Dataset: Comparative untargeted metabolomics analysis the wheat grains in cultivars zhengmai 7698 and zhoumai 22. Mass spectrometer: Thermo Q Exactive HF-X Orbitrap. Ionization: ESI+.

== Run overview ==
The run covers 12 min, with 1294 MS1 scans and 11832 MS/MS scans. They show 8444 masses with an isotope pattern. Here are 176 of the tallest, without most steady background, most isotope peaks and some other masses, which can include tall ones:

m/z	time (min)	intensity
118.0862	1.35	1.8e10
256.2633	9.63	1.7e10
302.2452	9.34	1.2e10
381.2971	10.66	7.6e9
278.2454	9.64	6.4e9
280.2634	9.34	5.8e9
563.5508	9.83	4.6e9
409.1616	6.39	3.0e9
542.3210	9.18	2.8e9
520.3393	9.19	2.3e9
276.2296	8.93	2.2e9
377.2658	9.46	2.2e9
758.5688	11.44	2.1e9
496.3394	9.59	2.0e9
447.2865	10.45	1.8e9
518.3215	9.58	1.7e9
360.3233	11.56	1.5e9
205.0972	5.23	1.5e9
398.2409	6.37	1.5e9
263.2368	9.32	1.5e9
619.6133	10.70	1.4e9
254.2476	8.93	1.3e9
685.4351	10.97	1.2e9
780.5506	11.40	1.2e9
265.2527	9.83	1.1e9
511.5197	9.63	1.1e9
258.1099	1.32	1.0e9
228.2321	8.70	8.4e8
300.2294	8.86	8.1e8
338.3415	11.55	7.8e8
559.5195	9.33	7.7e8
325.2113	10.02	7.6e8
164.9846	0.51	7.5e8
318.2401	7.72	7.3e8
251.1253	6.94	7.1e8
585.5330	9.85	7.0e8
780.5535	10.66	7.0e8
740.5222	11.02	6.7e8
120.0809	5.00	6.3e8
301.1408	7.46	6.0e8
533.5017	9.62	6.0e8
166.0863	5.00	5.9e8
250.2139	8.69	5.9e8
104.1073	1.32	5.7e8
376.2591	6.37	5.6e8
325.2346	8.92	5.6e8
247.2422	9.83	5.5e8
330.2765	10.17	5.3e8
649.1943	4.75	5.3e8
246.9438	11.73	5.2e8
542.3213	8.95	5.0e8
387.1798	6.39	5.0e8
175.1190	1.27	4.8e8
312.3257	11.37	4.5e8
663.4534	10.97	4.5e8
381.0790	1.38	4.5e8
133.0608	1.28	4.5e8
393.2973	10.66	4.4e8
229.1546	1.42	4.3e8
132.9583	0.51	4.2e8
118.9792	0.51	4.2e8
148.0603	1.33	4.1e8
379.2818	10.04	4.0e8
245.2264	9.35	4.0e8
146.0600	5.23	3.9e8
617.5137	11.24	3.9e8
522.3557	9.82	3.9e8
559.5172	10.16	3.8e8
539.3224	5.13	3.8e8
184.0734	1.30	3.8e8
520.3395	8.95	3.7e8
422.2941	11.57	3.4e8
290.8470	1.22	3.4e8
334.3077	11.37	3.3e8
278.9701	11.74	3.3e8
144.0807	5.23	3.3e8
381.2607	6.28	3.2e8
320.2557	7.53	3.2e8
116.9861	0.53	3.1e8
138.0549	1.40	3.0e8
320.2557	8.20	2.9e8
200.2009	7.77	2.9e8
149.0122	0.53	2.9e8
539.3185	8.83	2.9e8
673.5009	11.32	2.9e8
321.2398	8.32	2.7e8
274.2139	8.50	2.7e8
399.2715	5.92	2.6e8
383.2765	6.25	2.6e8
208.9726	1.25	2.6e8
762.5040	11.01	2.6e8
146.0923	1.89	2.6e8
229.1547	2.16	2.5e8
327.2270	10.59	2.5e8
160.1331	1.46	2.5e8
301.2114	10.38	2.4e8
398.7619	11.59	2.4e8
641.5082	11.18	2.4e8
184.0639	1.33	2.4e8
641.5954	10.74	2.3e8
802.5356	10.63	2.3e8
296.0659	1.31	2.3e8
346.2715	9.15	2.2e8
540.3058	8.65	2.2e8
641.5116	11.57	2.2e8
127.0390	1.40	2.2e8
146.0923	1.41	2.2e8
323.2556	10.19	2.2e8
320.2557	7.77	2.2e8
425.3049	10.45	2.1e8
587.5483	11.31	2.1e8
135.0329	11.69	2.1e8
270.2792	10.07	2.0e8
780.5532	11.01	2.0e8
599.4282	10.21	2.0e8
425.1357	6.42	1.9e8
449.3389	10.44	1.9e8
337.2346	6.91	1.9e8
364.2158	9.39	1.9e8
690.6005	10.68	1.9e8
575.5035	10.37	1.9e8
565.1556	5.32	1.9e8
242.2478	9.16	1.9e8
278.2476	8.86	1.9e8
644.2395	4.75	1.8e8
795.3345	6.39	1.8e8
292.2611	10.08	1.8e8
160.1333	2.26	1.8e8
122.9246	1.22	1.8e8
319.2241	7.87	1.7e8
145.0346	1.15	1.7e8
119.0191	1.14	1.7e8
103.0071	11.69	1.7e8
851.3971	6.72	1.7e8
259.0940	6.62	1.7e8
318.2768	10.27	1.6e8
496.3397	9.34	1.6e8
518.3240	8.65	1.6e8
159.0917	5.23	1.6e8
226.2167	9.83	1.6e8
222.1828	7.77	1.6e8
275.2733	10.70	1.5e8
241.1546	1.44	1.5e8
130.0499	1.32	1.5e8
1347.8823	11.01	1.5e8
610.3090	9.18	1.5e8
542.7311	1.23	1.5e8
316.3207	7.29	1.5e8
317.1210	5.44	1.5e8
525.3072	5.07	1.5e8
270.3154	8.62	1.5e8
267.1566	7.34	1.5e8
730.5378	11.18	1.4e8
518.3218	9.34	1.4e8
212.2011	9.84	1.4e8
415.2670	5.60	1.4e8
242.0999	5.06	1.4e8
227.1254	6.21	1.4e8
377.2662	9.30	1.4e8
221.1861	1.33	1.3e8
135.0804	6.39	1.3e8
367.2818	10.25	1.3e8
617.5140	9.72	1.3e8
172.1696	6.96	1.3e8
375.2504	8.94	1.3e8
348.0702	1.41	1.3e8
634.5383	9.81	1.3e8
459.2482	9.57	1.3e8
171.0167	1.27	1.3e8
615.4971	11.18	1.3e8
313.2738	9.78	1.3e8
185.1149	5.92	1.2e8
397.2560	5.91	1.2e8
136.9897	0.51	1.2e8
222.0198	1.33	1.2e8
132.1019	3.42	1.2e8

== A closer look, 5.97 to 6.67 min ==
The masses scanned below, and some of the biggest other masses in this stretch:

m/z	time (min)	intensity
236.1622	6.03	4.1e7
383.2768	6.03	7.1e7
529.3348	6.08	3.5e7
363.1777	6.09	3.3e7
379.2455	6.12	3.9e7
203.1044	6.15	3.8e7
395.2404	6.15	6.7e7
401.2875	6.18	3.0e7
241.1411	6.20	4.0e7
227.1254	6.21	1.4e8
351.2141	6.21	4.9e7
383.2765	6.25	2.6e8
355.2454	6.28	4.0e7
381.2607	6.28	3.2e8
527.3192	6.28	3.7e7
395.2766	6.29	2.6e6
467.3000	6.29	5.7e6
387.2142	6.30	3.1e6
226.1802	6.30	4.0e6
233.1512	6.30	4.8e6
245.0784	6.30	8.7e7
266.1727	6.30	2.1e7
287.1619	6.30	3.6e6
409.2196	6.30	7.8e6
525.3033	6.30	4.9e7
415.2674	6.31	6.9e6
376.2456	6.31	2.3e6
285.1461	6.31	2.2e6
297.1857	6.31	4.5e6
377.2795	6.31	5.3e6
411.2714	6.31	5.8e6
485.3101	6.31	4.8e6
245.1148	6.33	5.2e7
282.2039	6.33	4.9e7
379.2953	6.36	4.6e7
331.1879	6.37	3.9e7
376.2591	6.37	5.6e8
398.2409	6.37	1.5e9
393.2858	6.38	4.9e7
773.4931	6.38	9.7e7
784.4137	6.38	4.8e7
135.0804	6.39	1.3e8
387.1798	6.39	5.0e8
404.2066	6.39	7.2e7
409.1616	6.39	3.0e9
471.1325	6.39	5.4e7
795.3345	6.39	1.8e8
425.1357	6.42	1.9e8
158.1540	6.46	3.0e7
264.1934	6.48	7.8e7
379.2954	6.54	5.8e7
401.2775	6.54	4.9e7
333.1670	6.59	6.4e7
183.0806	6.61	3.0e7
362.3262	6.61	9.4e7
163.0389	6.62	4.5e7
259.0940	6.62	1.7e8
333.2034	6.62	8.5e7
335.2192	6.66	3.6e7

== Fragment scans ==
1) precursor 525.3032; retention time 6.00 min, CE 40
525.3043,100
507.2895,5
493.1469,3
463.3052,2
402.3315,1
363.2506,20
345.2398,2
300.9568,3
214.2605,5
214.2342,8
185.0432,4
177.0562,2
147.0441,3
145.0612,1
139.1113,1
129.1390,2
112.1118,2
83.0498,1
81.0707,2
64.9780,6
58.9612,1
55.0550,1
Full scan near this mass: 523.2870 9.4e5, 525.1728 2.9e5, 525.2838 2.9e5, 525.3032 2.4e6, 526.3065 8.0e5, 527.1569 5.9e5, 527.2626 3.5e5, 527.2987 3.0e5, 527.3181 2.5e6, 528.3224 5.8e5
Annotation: Likely formula C26H46O9 ([M+Na]+, ion C26H46NaO9+). A better scan would help confirm this. Estimated probability 0.91.
Peaks:
- 525.3043 C26H46NaO9+ (precursor)
- 463.3052 C25H44NaO6+ (CH2O3 lost)
- 363.2506 C20H36NaO4+ (C6H10O5 lost)
- 345.2398 C20H34NaO3+ (C6H12O6 lost)
- 185.0432 C6H10NaO5+
- 147.0441 C9H7O2+
- 139.1113 C9H15O+
- 83.0498 C5H7O+
- 81.0707 C6H9+
- 55.0550 C4H7+

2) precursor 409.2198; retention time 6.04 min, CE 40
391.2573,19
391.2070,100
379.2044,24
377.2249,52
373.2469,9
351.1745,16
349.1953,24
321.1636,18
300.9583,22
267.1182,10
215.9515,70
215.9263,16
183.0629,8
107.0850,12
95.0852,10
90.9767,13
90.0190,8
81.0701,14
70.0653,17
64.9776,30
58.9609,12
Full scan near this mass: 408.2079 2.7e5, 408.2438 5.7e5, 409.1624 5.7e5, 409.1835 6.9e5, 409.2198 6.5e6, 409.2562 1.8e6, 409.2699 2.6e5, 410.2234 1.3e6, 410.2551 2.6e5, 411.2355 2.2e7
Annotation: By mass alone: 95.0852 C7H11+, 81.0701 C6H9+, 70.0653 C4H8N+. Often a marker: 70.0653 (proline immonium); isomers are possible.

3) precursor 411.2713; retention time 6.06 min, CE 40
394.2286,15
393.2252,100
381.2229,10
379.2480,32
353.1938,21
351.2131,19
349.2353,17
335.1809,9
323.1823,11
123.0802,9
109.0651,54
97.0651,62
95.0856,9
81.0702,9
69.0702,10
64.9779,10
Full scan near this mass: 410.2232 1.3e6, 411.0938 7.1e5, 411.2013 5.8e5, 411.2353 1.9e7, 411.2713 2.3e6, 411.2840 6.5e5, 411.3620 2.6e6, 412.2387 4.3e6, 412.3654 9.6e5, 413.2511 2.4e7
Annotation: By mass alone: 109.0651 C7H9O+, 97.0651 C6H9O+, 95.0856 C7H11+, 81.0702 C6H9+, 69.0702 C5H9+. The spectrum may be mixed.

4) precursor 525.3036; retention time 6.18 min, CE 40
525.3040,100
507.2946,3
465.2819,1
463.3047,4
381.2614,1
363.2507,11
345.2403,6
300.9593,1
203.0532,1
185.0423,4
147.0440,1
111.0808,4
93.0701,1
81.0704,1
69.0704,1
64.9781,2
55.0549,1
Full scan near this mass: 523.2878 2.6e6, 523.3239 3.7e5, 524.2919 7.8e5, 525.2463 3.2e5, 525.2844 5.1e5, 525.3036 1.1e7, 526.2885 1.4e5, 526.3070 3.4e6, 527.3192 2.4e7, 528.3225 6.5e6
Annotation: Likely formula C26H46O9 ([M+Na]+, ion C26H46NaO9+). Estimated probability 0.98.
Peaks:
- 525.3040 C26H46NaO9+ (precursor)
- 507.2946 C26H44NaO8+ (H2O lost)
- 465.2819 C24H42NaO7+ (C2H4O2 lost)
- 463.3047 C25H44NaO6+ (CH2O3 lost)
- 381.2614 C20H38NaO5+ (C6H8O4 lost)
- 363.2507 C20H36NaO4+ (C6H10O5 lost)
- 345.2403 C20H34NaO3+ (C6H12O6 lost)
- 203.0532 C6H12NaO6+
- 185.0423 C6H10NaO5+
- 147.0440 C9H7O2+
- 111.0808 C7H11O+
- 93.0701 C7H9+
- 81.0704 C6H9+
- 69.0704 C5H9+
- 55.0549 C4H7+

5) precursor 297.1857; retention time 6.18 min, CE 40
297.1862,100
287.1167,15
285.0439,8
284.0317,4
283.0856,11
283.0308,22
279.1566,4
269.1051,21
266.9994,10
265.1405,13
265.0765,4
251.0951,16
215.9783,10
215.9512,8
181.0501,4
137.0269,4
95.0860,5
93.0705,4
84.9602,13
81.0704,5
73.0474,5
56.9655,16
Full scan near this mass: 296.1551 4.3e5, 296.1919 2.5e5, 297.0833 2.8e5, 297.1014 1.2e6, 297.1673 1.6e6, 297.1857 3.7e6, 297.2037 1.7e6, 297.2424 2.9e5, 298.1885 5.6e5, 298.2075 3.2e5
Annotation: By mass alone: 95.0860 C7H11+, 93.0705 C7H9+, 81.0704 C6H9+. The spectrum may be mixed.

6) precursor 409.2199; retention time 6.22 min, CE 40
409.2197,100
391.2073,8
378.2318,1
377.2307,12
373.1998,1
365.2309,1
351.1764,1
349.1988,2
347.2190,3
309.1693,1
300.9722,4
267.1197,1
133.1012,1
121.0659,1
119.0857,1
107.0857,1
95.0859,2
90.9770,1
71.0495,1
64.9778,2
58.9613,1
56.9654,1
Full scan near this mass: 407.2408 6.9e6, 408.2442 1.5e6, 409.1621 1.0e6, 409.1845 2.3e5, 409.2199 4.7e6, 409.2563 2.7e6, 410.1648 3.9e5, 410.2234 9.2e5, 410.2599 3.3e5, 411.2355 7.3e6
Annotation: Likely formula C20H34O7 ([M+Na]+, ion C20H34NaO7+).

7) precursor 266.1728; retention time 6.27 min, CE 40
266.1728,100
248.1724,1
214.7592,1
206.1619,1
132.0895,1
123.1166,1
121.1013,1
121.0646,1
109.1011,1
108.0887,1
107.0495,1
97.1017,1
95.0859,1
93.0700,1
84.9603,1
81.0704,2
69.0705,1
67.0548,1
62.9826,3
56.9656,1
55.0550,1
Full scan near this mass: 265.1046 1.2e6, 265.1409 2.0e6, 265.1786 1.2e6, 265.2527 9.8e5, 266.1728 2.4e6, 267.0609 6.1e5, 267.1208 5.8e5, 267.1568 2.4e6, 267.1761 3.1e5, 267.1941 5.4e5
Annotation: Likely formula C13H25NO3 ([M+Na]+, ion C13H25NNaO3+). Estimated probability 0.92. Class: Fatty Acyls. This ion alone may not settle the call.
Peaks:
- 266.1728 C13H25NNaO3+ (precursor)
- 123.1166 C9H15+ (C4H10NNaO3 lost)
- 121.1013 C9H13+
- 121.0646 C8H9O+
- 109.1011 C8H13+ (C5H12NNaO3 lost)
- 107.0495 C7H7O+
- 97.1017 C7H13+ (C6H12NNaO3 lost)
- 95.0859 C7H11+ (C6H14NNaO3 lost)
- 93.0700 C7H9+
- 81.0704 C6H9+ (C7H16NNaO3 lost)
- 69.0705 C5H9+ (C8H16NNaO3 lost)
- 67.0548 C5H7+ (C8H18NNaO3 lost)
- 55.0550 C4H7+

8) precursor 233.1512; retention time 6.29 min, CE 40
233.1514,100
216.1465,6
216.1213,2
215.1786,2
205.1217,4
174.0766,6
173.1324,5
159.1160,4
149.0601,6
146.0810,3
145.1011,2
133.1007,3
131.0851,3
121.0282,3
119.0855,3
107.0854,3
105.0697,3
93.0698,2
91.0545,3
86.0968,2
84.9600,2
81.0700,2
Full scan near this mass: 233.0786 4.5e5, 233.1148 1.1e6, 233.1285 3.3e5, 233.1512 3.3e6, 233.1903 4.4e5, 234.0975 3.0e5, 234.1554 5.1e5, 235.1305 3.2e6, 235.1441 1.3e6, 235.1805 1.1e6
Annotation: By mass alone: 146.0810 C6H12NO3+, 107.0854 C8H11+, 93.0698 C7H9+, 86.0968 C5H12N+, 81.0700 C6H9+. Often a marker: 86.0968 (leucine or isoleucine immonium); isomers are possible.

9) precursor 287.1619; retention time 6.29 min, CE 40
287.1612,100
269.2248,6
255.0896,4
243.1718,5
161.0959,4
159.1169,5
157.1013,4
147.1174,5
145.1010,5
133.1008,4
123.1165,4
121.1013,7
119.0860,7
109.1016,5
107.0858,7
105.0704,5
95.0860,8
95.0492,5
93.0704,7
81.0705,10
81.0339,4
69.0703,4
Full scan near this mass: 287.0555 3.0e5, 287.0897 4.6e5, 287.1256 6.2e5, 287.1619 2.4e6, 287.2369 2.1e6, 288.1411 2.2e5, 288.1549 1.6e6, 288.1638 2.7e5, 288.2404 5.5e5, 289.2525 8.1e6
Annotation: Tentative composition C16H24NaO3+. Estimated probability 0.59. The spectrum may be mixed.
Peaks:
- 287.1612 C16H24NaO3+ (precursor)
- 243.1718 C15H24NaO+ (CO2 lost)
- 161.0959 C11H13O+ (C5H11NaO2 lost)
- 159.1169 C12H15+ (C4H9NaO3 lost)
- 157.1013 C12H13+
- 147.1174 C11H15+ (C5H9NaO3 lost)
- 145.1010 C11H13+ (C5H11NaO3 lost)
- 133.1008 C10H13+ (C6H11NaO3 lost)
- 123.1165 C9H15+ (C7H9NaO3 lost)
- 121.1013 C9H13+ (C7H11NaO3 lost)
- 119.0860 C9H11+ (C7H13NaO3 lost)
- 109.1016 C8H13+ (C8H11NaO3 lost)
- 107.0858 C8H11+ (C8H13NaO3 lost)
- 105.0704 C8H9+ (C8H15NaO3 lost)
- 95.0860 C7H11+ (C9H13NaO3 lost)
- 95.0492 C6H7O+ (C10H17NaO2 lost)
- 93.0704 C7H9+ (C9H15NaO3 lost)
- 81.0705 C6H9+
- 81.0339 C5H5O+
- 69.0703 C5H9+

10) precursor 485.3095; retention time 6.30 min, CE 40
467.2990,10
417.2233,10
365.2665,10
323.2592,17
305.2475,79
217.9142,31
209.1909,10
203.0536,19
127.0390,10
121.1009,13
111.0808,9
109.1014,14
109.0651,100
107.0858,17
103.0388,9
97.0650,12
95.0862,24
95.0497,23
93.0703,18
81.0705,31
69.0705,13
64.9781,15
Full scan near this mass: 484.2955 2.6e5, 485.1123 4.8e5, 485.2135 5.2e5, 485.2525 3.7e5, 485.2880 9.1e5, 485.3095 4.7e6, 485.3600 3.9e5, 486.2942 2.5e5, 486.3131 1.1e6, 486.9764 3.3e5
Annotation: Losses from the precursor: H2O to 467.2990, C6H12O6 to 305.2475. By mass alone: 121.1009 C9H13+, 111.0808 C7H11O+, 109.1014 C8H13+, 109.0651 C7H9O+, 107.0858 C8H11+, 103.0388 C4H7O3+, 97.0650 C6H9O+, 95.0862 C7H11+, 95.0497 C6H7O+, 93.0703 C7H9+, 81.0705 C6H9+, 69.0705 C5H9+.

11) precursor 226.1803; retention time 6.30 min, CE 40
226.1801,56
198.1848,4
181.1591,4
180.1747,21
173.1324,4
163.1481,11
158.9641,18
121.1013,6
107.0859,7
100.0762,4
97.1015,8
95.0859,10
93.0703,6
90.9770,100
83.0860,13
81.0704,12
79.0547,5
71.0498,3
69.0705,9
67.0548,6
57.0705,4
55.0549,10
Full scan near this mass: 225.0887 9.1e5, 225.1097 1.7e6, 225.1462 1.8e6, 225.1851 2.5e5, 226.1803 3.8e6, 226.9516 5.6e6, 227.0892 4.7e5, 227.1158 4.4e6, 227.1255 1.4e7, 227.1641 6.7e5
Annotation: Tentative composition C13H24NO2+. Much of the strong signal is not assigned to this ion.

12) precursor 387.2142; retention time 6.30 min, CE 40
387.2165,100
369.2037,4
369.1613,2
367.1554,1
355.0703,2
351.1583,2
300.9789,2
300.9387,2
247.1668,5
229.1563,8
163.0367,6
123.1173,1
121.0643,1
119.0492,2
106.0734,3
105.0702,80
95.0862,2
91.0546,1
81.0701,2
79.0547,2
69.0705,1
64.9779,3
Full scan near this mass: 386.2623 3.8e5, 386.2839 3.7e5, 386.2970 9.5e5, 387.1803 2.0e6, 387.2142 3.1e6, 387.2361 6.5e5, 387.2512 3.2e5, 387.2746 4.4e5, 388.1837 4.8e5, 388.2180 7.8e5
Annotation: Likely formula C21H32O5 ([M+Na]+, ion C21H32NaO5+). Estimated probability 0.96.
Peaks:
- 387.2165 C21H32NaO5+ (precursor)
- 369.2037 C21H30NaO4+ (H2O lost)
- 247.1668 C14H24NaO2+ (C7H8O3 lost)
- 229.1563 C14H22NaO+ (C7H10O4 lost)
- 163.0367 C7H8NaO3+
- 105.0702 C8H9+

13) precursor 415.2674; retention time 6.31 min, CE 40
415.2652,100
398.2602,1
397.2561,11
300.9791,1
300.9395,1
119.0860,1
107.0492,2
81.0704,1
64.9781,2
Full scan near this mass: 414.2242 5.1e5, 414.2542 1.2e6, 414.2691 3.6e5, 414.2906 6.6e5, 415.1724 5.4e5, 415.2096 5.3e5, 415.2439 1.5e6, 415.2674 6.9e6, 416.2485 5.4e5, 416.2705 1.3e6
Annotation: By mass alone: 119.0860 C9H11+, 107.0492 C7H7O+, 81.0704 C6H9+.

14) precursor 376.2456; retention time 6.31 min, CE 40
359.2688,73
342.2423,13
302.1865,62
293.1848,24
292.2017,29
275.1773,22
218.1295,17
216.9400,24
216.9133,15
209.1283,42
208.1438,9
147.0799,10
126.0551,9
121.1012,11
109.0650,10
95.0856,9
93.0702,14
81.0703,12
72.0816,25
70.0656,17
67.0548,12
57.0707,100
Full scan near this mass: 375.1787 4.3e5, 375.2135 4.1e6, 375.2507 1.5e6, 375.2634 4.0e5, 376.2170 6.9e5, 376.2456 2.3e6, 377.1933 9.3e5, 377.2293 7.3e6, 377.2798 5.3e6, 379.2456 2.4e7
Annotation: By mass alone: 126.0551 C6H8NO2+, 121.1012 C9H13+, 109.0650 C7H9O+, 95.0856 C7H11+, 93.0702 C7H9+, 81.0703 C6H9+, 72.0816 C4H10N+, 70.0656 C4H8N+, 67.0548 C5H7+, 57.0707 C4H9+. Often a marker: 70.0656 (proline immonium); isomers are possible.

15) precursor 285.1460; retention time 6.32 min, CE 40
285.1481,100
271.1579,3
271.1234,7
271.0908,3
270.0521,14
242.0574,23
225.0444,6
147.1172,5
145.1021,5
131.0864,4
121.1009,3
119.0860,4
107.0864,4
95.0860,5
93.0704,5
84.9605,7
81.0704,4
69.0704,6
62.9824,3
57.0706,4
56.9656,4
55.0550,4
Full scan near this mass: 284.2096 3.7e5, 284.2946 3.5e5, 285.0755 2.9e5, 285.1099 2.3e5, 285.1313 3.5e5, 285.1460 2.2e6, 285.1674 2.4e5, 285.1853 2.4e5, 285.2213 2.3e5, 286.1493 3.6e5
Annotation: By mass alone: 147.1172 C11H15+, 145.1021 C11H13+, 131.0864 C10H11+, 121.1009 C9H13+, 119.0860 C9H11+, 107.0864 C8H11+, 95.0860 C7H11+, 93.0704 C7H9+, 81.0704 C6H9+, 69.0704 C5H9+, 57.0706 C4H9+, 55.0550 C4H7+.

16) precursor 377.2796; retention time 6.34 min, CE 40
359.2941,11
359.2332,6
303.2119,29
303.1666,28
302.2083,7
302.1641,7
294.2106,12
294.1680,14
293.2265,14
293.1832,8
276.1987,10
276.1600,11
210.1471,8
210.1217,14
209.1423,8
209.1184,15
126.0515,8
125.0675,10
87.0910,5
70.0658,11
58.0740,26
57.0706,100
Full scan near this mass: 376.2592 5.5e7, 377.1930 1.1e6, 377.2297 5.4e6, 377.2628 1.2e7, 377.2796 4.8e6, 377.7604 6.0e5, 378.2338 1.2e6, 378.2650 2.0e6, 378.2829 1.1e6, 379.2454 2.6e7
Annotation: Tentative composition C22H37N2O3+. A better scan would help confirm this. Estimated probability 0.69. The spectrum may be mixed.
Candidates for C22H36N2O3 [M+H]+, with the chance of each:
- CC(=NO)C1CCC2C3CCC4CC(=NO)CCC4(C)C3C(C)(O)CC12C (0.21)
- none of these (0.79)
Peaks:
- 294.2106 C20H26N2+•
- 276.1600 C16H22NO3+ (C6H15N lost)
- 209.1184 C12H17O3+ (C10H20N2 lost)
- 87.0910 C4H11N2+
- 70.0658 C4H8N+
- 57.0706 C4H9+

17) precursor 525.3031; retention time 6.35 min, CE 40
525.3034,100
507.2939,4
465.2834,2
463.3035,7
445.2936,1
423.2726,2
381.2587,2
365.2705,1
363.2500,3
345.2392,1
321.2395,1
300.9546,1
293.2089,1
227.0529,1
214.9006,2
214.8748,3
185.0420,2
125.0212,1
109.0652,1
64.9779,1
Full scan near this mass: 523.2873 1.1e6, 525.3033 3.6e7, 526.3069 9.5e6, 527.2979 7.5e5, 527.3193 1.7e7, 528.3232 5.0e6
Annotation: Likely formula C26H46O9 ([M+Na]+, ion C26H46NaO9+). Estimated probability 0.96.
Peaks:
- 525.3034 C26H46NaO9+ (precursor)
- 507.2939 C26H44NaO8+ (H2O lost)
- 465.2834 C24H42NaO7+ (C2H4O2 lost)
- 463.3035 C25H44NaO6+ (CH2O3 lost)
- 445.2936 C25H42NaO5+ (CH4O4 lost)
- 423.2726 C22H40NaO6+ (C4H6O3 lost)
- 365.2705 C22H37O4+ (C4H9NaO5 lost)
- 293.2089 C16H30NaO3+
- 227.0529 C8H12NaO6+
- 185.0420 C6H10NaO5+
- 125.0212 C4H6NaO3+
- 109.0652 C7H9O+

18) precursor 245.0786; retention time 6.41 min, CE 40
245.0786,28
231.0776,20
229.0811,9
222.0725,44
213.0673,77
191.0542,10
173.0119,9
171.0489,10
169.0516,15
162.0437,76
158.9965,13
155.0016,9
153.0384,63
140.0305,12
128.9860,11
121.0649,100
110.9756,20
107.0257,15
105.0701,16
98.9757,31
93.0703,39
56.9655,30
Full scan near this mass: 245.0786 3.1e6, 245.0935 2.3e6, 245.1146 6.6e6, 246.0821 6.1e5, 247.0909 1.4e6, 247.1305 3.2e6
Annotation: By mass alone: 121.0649 C8H9O+, 105.0701 C8H9+, 93.0703 C7H9+. The spectrum may be mixed.

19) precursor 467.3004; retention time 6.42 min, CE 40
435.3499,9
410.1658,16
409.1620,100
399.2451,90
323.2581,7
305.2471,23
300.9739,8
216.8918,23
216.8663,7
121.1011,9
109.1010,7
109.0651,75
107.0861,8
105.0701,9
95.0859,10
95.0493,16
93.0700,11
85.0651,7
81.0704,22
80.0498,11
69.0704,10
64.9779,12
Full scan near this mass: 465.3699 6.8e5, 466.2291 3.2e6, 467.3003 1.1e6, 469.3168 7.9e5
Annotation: Losses from the precursor: C6H10O5 to 305.2471. By mass alone: 121.1011 C9H13+, 109.1010 C8H13+, 109.0651 C7H9O+, 107.0861 C8H11+, 105.0701 C8H9+, 95.0859 C7H11+, 95.0493 C6H7O+, 93.0700 C7H9+, 85.0651 C5H9O+, 81.0704 C6H9+, 80.0498 C5H6N+, 69.0704 C5H9+.

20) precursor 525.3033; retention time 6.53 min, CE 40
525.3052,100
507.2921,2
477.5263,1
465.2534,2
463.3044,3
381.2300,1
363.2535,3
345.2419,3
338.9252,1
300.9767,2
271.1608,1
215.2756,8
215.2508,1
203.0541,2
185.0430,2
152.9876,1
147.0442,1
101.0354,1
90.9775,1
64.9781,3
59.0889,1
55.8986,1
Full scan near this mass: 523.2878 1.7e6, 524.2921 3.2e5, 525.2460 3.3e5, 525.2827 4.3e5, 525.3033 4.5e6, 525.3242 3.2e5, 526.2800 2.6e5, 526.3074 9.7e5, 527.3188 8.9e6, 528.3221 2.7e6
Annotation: Composition C26H46NaO9+; not identified further. A better scan would help confirm this.

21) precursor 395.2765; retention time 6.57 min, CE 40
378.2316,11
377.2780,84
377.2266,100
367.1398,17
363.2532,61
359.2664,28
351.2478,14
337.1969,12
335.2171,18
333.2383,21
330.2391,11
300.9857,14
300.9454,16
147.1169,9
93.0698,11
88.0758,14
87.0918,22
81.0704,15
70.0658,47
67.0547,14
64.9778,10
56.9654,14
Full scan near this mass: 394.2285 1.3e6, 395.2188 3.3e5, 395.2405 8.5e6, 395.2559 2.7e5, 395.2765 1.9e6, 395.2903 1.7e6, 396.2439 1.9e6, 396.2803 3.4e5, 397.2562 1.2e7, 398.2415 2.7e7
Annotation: By mass alone: 147.1169 C11H15+, 93.0698 C7H9+, 88.0758 C4H10NO+, 87.0918 C4H11N2+, 81.0704 C6H9+, 70.0658 C4H8N+, 67.0547 C5H7+. Often a marker: 70.0658 (proline immonium); isomers are possible. The spectrum may be mixed.

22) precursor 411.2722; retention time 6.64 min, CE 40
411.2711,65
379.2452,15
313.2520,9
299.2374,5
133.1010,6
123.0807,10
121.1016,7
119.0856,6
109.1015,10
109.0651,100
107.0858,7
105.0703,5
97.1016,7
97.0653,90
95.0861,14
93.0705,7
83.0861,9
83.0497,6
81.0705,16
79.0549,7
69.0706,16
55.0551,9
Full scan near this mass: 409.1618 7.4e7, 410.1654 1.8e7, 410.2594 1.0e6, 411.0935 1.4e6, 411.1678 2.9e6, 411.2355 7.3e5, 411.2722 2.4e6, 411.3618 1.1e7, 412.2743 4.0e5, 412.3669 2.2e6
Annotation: By mass alone: 133.1010 C10H13+, 123.0807 C8H11O+, 121.1016 C9H13+, 119.0856 C9H11+, 109.1015 C8H13+, 109.0651 C7H9O+, 107.0858 C8H11+, 105.0703 C8H9+, 97.1016 C7H13+, 97.0653 C6H9O+, 95.0861 C7H11+, 93.0705 C7H9+, 83.0861 C6H11+, 83.0497 C5H7O+, 81.0705 C6H9+, 79.0549 C6H7+, 69.0706 C5H9+, 55.0551 C4H7+. The spectrum may be mixed.

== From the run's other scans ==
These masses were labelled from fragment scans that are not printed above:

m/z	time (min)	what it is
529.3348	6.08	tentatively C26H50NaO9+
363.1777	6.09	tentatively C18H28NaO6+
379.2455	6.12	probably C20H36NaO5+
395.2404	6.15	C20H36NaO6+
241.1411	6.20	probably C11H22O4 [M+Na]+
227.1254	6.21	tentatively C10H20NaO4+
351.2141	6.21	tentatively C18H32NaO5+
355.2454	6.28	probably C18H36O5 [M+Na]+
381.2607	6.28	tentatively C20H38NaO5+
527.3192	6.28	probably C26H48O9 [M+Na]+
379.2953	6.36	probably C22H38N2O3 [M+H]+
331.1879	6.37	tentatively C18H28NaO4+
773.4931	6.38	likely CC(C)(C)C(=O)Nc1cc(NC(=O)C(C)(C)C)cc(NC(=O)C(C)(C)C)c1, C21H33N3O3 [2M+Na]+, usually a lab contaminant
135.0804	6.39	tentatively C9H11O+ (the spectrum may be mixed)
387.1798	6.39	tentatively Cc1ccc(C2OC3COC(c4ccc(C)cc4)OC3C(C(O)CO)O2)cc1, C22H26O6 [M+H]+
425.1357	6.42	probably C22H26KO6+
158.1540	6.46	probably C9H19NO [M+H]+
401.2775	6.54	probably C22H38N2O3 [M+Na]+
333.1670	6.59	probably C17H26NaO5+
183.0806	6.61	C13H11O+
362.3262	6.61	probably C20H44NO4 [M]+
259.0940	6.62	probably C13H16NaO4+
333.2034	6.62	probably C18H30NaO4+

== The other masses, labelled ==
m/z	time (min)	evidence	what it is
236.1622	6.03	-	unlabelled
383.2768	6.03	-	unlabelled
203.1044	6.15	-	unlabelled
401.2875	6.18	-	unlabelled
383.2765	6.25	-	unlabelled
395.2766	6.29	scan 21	unlabelled
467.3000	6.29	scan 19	unlabelled
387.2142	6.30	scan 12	probably C21H32O5 [M+Na]+
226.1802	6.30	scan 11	tentatively C13H24NO2+ (the spectrum may be mixed)
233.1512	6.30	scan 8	unlabelled
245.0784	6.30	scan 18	unlabelled
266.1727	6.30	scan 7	probably C13H25NO3 [M+Na]+
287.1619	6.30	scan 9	tentatively C16H24NaO3+ (the spectrum may be mixed)
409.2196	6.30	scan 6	probably C20H34O7 [M+Na]+
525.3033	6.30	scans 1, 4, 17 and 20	probably C26H46O9 [M+Na]+
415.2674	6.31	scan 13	unlabelled
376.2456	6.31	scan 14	unlabelled
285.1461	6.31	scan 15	unlabelled
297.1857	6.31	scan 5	unlabelled
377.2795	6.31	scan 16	tentatively C22H37N2O3+ (the spectrum may be mixed)
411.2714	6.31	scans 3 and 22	unlabelled
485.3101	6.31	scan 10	unlabelled
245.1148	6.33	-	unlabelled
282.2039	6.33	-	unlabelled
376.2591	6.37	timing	probably [M+H]+ of the molecule that gives 773.4931 (C21H33N3O3), usually a lab contaminant
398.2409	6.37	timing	probably [M+Na]+ of the molecule that gives 773.4931 (C21H33N3O3), usually a lab contaminant
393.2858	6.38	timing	probably [M+NH4]+ of the molecule that gives 773.4931 (C21H33N3O3), usually a lab contaminant
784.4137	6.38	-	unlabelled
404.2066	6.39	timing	probably [M+NH4]+ of the molecule that gives 387.1798 (C22H26O6)
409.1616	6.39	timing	probably [M+Na]+ of the molecule that gives 387.1798 (C22H26O6)
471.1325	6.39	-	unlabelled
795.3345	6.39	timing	probably [2M+Na]+ of the molecule that gives 387.1798 (C22H26O6)
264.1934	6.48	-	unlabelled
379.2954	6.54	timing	probably [M+H]+ of the molecule that gives 401.2775 (C22H38N2O3)
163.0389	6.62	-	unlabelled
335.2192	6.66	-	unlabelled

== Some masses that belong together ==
- At 6.38 min, 4 masses probably come from one molecule, likely CC(C)(C)C(=O)Nc1cc(NC(=O)C(C)(C)C)cc(NC(=O)C(C)(C)C)c1 (C21H33N3O3), usually a lab contaminant: 773.4931 [2M+Na]+, 376.2591 [M+H]+, 398.2409 [M+Na]+ and 393.2858 [M+NH4]+.
- At 6.39 min, 4 masses probably come from one molecule, tentatively Cc1ccc(C2OC3COC(c4ccc(C)cc4)OC3C(C(O)CO)O2)cc1 (C22H26O6): 387.1798 [M+H]+, 409.1616 [M+Na]+, 404.2066 [M+NH4]+ and 795.3345 [2M+Na]+.
- At 6.54 min, 2 masses probably come from one molecule, C22H38N2O3: 401.2775 [M+Na]+ and 379.2954 [M+H]+.